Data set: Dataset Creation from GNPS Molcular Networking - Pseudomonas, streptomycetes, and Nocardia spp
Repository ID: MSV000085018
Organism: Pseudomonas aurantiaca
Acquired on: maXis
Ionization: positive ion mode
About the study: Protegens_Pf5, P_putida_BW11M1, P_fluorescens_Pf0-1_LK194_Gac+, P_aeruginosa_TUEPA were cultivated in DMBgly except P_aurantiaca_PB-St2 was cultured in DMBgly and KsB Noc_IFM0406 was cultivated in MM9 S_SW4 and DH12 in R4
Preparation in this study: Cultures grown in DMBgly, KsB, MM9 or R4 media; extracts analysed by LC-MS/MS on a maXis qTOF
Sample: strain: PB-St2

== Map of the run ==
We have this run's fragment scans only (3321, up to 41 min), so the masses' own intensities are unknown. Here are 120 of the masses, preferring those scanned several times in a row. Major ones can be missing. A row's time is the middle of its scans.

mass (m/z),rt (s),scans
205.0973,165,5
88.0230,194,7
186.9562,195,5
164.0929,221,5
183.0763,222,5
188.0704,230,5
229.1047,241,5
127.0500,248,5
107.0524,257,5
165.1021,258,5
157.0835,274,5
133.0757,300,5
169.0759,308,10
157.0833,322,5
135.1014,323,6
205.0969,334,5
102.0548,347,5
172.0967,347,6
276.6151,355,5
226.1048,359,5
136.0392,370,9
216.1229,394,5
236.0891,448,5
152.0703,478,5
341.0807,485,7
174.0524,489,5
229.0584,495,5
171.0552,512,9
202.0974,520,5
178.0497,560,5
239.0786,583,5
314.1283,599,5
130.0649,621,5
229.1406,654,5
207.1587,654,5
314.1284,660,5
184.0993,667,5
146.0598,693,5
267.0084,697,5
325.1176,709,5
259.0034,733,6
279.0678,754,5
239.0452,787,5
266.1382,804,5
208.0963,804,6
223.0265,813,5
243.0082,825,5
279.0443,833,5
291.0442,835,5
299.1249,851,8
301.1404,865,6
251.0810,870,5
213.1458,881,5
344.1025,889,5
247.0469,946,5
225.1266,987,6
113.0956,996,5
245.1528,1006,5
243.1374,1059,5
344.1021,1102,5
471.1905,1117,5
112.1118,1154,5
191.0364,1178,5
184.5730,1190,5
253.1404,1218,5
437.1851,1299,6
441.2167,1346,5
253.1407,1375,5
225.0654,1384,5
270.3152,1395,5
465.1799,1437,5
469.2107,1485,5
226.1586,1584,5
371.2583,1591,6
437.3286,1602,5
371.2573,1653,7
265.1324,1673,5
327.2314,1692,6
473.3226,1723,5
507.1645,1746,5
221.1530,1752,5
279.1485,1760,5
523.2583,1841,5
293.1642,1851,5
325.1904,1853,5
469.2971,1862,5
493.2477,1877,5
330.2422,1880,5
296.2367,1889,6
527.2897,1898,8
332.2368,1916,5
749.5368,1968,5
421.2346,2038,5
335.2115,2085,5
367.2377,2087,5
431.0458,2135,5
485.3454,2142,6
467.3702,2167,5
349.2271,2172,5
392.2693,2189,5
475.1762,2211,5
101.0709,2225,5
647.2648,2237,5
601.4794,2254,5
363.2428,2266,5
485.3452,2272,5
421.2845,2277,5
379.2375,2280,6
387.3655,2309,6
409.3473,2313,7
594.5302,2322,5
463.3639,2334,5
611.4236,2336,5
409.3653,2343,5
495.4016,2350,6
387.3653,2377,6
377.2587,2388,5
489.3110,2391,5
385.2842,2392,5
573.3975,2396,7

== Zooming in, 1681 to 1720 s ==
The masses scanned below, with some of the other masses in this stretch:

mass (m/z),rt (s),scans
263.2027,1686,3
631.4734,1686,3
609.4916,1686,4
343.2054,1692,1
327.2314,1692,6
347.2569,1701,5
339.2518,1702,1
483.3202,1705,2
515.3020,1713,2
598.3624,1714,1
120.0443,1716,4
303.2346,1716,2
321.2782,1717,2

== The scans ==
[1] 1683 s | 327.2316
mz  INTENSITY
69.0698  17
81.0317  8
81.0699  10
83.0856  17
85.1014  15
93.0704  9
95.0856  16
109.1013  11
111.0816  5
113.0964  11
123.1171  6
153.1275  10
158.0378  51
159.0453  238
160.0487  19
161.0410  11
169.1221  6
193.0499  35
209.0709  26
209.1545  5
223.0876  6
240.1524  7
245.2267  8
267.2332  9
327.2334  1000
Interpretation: Ion formula probably C17H36NaO2S+. Another ion of the same compound would help confirm this.
Assigned peaks:
- 327.2334 precursor
- 153.1275 C10H17O+
- 113.0964 C7H13O+
- 109.1013 C8H13+
- 95.0856 C7H11+
- 85.1014 C6H13+
- 83.0856 C6H11+
- 81.0699 C6H9+
- 69.0698 C5H9+

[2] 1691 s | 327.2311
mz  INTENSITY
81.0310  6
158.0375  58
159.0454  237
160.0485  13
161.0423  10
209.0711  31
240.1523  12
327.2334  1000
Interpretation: Formula candidates: C22H31O2+ 0.67. Top candidate: [M+H]+ of C22H30O2.

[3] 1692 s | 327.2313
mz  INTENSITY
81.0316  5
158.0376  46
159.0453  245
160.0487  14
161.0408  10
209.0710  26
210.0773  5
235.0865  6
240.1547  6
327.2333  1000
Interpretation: Ion formula probably C17H36NaO2S+. Another ion of the same compound would help confirm this.

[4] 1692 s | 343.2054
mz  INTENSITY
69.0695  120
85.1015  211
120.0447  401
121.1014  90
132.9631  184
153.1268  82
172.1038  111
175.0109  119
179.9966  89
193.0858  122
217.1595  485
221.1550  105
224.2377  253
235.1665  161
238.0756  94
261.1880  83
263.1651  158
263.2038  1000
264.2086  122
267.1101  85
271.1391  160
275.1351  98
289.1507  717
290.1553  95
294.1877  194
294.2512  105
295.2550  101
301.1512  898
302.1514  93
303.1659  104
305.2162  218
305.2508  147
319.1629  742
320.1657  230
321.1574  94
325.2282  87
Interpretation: By mass alone: 121.1014 C9H13+, 85.1015 C6H13+, 69.0695 C5H9+.

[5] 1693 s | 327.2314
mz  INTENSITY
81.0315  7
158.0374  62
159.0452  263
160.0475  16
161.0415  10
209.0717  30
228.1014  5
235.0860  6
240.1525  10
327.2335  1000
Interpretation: Ion formula probably C17H36NaO2S+. Another ion of the same compound would help confirm this.

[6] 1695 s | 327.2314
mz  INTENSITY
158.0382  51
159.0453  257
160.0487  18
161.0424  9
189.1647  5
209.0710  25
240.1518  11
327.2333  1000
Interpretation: Ion formula probably C17H36NaO2S+. Another ion of the same compound would help confirm this.

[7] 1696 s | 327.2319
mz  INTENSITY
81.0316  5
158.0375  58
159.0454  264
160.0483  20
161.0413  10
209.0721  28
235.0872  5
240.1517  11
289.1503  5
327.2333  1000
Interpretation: Formula candidates: C22H31O2+ 0.74. Top candidate: [M+H]+ of C22H30O2.

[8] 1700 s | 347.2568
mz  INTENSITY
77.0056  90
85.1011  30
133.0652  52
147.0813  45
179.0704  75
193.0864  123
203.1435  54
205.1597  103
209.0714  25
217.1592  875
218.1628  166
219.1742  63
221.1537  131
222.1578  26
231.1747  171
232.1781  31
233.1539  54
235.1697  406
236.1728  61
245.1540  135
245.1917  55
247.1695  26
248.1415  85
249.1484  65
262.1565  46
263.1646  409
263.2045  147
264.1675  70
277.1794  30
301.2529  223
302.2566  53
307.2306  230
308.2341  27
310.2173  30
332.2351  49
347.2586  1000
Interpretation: Ion formula C22H35O3+; adduct and structure open.
Assigned peaks:
- 347.2586 precursor
- 301.2529 C21H33O+ (loss of CH2O2)
- 263.1646 C16H23O3+ (loss of C6H12)
- 249.1484 C15H21O3+ (loss of C7H14)
- 245.1917 C17H25O+ (loss of C5H10O2)
- 245.1540 C16H21O2+ (loss of C6H14O)
- 235.1697 C15H23O2+ (loss of C7H12O)
- 233.1539 C15H21O2+ (loss of C7H14O)
- 231.1747 C16H23O+ (loss of C6H12O2)
- 221.1537 C14H21O2+ (loss of C8H14O)
- 219.1742 C15H23O+ (loss of C7H12O2)
- 217.1592 C15H21O+ (loss of C7H14O2)
- 205.1597 C14H21O+ (loss of C8H14O2)
- 203.1435 C14H19O+ (loss of C8H16O2)
- 193.0864 C11H13O3+ (loss of C11H22)
- 179.0704 C10H11O3+ (loss of C12H24)
- 147.0813 C10H11O+
- 133.0652 C9H9O+

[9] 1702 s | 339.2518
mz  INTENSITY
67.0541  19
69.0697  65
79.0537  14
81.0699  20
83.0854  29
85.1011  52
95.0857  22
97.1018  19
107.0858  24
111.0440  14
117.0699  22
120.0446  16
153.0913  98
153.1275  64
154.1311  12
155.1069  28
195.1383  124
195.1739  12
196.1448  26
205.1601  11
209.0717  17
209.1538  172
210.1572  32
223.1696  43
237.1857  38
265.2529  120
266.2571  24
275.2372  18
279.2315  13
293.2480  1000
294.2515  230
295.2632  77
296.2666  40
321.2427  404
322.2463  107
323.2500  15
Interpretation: C20H35O4+; most likely C20H34O4 as [M+H]+. No structure assigned.
Assigned peaks:
- 321.2427 C20H33O3+ (loss of H2O)
- 295.2632 C19H35O2+ (loss of CO2)
- 293.2480 C19H33O2+ (loss of CH2O2)
- 265.2529 C18H33O+ (loss of C2H2O3)
- 223.1696 C14H23O2+ (loss of C6H12O2)
- 209.1538 C13H21O2+ (loss of C7H14O2)
- 195.1383 C12H19O2+ (loss of C8H16O2)
- 153.1275 C10H17O+ (loss of C10H18O3)
- 153.0913 C9H13O2+ (loss of C11H22O2)
- 85.1011 C6H13+
- 69.0697 C5H9+

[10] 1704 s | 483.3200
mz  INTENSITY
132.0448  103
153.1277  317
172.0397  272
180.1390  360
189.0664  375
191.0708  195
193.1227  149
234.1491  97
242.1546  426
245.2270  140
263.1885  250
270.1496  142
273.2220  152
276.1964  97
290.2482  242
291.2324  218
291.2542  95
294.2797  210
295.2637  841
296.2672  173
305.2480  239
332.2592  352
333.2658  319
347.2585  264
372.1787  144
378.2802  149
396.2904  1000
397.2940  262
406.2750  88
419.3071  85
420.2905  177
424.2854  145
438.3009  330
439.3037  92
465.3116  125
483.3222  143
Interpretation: Ion formula C29H43N2O4+; adduct and structure open.
Assigned peaks:
- 483.3222 precursor
- 465.3116 C29H41N2O3+ (loss of H2O)
- 438.3009 C28H40NO3+ (loss of CH3NO)
- 424.2854 C27H38NO3+ (loss of C2H5NO)
- 420.2905 C28H38NO2+ (loss of CH5NO2)
- 419.3071 C28H39N2O+ (loss of CH2O2 + H2O)
- 406.2750 C27H36NO2+ (loss of C2H7NO2)
- 396.2904 C26H38NO2+ (loss of C3H5NO2)
- 378.2802 C26H36NO+ (loss of C3H7NO3)
- 347.2585 C22H35O3+ (loss of C7H8N2O)
- 333.2658 C21H35NO2+•
- 332.2592 C21H34NO2+ (loss of C8H9NO2)
- 305.2480 C20H33O2+ (loss of C9H10N2O2)
- 295.2637 C19H35O2+ (loss of C10H8N2O2)
- 294.2797 C19H36NO+ (loss of C10H7NO3)
- 291.2324 C19H31O2+ (loss of C10H12N2O2)
- 290.2482 C19H32NO+ (loss of C10H11NO3)
- 276.1964 C17H26NO2+
- 273.2220 C19H29O+
- 270.1496 C17H20NO2+
- 263.1885 C16H25NO2+•
- 245.2270 C18H29+
- 242.1546 C16H20NO+
- 234.1491 C14H20NO2+
- 193.1227 C12H17O2+
- 191.0708 C11H11O3+
- 189.0664 C10H9N2O2+
- 180.1390 C11H18NO+
- 172.0397 C10H6NO2+
- 153.1277 C10H17O+
- 132.0448 C8H6NO+

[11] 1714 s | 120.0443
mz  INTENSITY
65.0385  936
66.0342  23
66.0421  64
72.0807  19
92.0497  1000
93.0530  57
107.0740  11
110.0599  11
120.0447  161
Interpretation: [M+H-H2O]+ of C7H7NO2; probably 2-Aminobenzoic acid, Nc1ccccc1C(=O)O or a near isomer.
Assigned peaks:
- 120.0447 precursor
- 92.0497 C6H6N+ (loss of CO)
- 65.0385 C5H5+ (loss of C2HNO)
Chance of each structure for C7H7NO2 [M+H-H2O]+:
- 2-Aminobenzoic acid, Nc1ccccc1C(=O)O: 47%
- not listed: 53%

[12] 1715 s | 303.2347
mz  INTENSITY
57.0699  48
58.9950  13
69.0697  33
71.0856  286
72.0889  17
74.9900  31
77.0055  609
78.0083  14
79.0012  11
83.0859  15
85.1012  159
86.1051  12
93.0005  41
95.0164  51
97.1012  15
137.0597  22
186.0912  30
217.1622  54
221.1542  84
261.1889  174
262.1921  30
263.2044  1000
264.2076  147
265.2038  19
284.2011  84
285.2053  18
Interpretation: Losses from the precursor: C3H6 to 261.1889. By mass alone: 85.1012 C6H13+, 71.0856 C5H11+. Formula candidates: C17H35O2S+ 0.49.

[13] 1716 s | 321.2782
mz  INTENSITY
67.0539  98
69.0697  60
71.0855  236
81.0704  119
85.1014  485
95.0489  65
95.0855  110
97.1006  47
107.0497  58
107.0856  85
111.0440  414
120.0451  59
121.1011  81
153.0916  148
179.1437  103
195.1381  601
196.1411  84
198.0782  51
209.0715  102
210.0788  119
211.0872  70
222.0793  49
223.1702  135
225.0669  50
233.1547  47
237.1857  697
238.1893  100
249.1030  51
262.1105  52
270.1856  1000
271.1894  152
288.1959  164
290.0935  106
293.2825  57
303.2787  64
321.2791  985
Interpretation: C21H37O2+; most likely C21H36O2 as [M+H]+. No structure assigned.
Assigned peaks:
- 321.2791 precursor
- 293.2825 C20H37O+ (loss of CO)
- 237.1857 C15H25O2+ (loss of C6H12)
- 223.1702 C14H23O2+ (loss of C7H14)
- 195.1381 C12H19O2+ (loss of C9H18)
- 179.1437 C12H19O+ (loss of C9H18O)
- 153.0916 C9H13O2+ (loss of C12H24)
- 121.1011 C9H13+
- 111.0440 C6H7O2+
- 107.0856 C8H11+
- 107.0497 C7H7O+
- 97.1006 C7H13+
- 95.0855 C7H11+
- 95.0489 C6H7O+
- 85.1014 C6H13+
- 81.0704 C6H9+
- 71.0855 C5H11+
- 69.0697 C5H9+
- 67.0539 C5H7+
Chance of each structure for C21H36O2 [M+H]+:
- Zobelliphol, CC(C)CCCCCCc1c(O)cc(CCCC(C)C)cc1O: 14%
- not listed: 86%

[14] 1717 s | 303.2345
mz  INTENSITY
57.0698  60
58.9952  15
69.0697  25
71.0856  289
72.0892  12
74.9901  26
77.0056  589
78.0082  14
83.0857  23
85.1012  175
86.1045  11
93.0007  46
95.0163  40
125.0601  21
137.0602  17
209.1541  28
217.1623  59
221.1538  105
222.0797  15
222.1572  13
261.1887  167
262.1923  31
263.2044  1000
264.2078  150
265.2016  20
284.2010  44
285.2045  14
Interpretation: Losses from the precursor: C3H6 to 261.1887. By mass alone: 85.1012 C6H13+, 71.0856 C5H11+, 57.0698 C4H9+. Formula candidates: C17H35O2S+ 0.41.

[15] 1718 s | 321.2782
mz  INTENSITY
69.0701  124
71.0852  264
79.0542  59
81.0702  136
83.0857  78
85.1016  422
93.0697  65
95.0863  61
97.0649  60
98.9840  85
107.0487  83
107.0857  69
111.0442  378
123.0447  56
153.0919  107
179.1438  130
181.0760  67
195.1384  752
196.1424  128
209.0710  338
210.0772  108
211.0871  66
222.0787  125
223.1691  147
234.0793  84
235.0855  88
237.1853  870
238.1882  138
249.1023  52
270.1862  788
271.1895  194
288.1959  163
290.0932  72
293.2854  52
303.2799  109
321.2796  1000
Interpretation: C21H37O2+; most likely C21H36O2 as [M+H]+. No structure assigned.
Assigned peaks:
- 321.2796 precursor
- 293.2854 C20H37O+ (loss of CO)
- 237.1853 C15H25O2+ (loss of C6H12)
- 223.1691 C14H23O2+ (loss of C7H14)
- 195.1384 C12H19O2+ (loss of C9H18)
- 179.1438 C12H19O+ (loss of C9H18O)
- 153.0919 C9H13O2+ (loss of C12H24)
- 123.0447 C7H7O2+ (loss of C14H30)
- 111.0442 C6H7O2+
- 107.0857 C8H11+
- 107.0487 C7H7O+
- 97.0649 C6H9O+
- 95.0863 C7H11+
- 93.0697 C7H9+
- 85.1016 C6H13+
- 83.0857 C6H11+
- 81.0702 C6H9+
- 79.0542 C6H7+
- 71.0852 C5H11+
- 69.0701 C5H9+
Chance of each structure for C21H36O2 [M+H]+:
- Zobelliphol, CC(C)CCCCCCc1c(O)cc(CCCC(C)C)cc1O: 14%
- not listed: 86%

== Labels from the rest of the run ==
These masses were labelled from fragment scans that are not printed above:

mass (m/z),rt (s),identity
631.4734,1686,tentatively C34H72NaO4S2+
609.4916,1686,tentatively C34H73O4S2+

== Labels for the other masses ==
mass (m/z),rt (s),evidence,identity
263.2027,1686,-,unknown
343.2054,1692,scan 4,unknown
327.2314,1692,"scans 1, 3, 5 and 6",tentatively C17H36NaO2S+
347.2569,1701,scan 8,C22H35O3+
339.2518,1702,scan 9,probably C20H34O4 [M+H]+
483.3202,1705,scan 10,C29H43N2O4+
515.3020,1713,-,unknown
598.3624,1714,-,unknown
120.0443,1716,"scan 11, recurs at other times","likely 2-Aminobenzoic acid or an isomer, C7H7NO2 [M+H-H2O]+ (perhaps background, or a peak's tail)"
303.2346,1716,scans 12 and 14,unknown
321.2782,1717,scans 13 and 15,probably C21H36O2 [M+H]+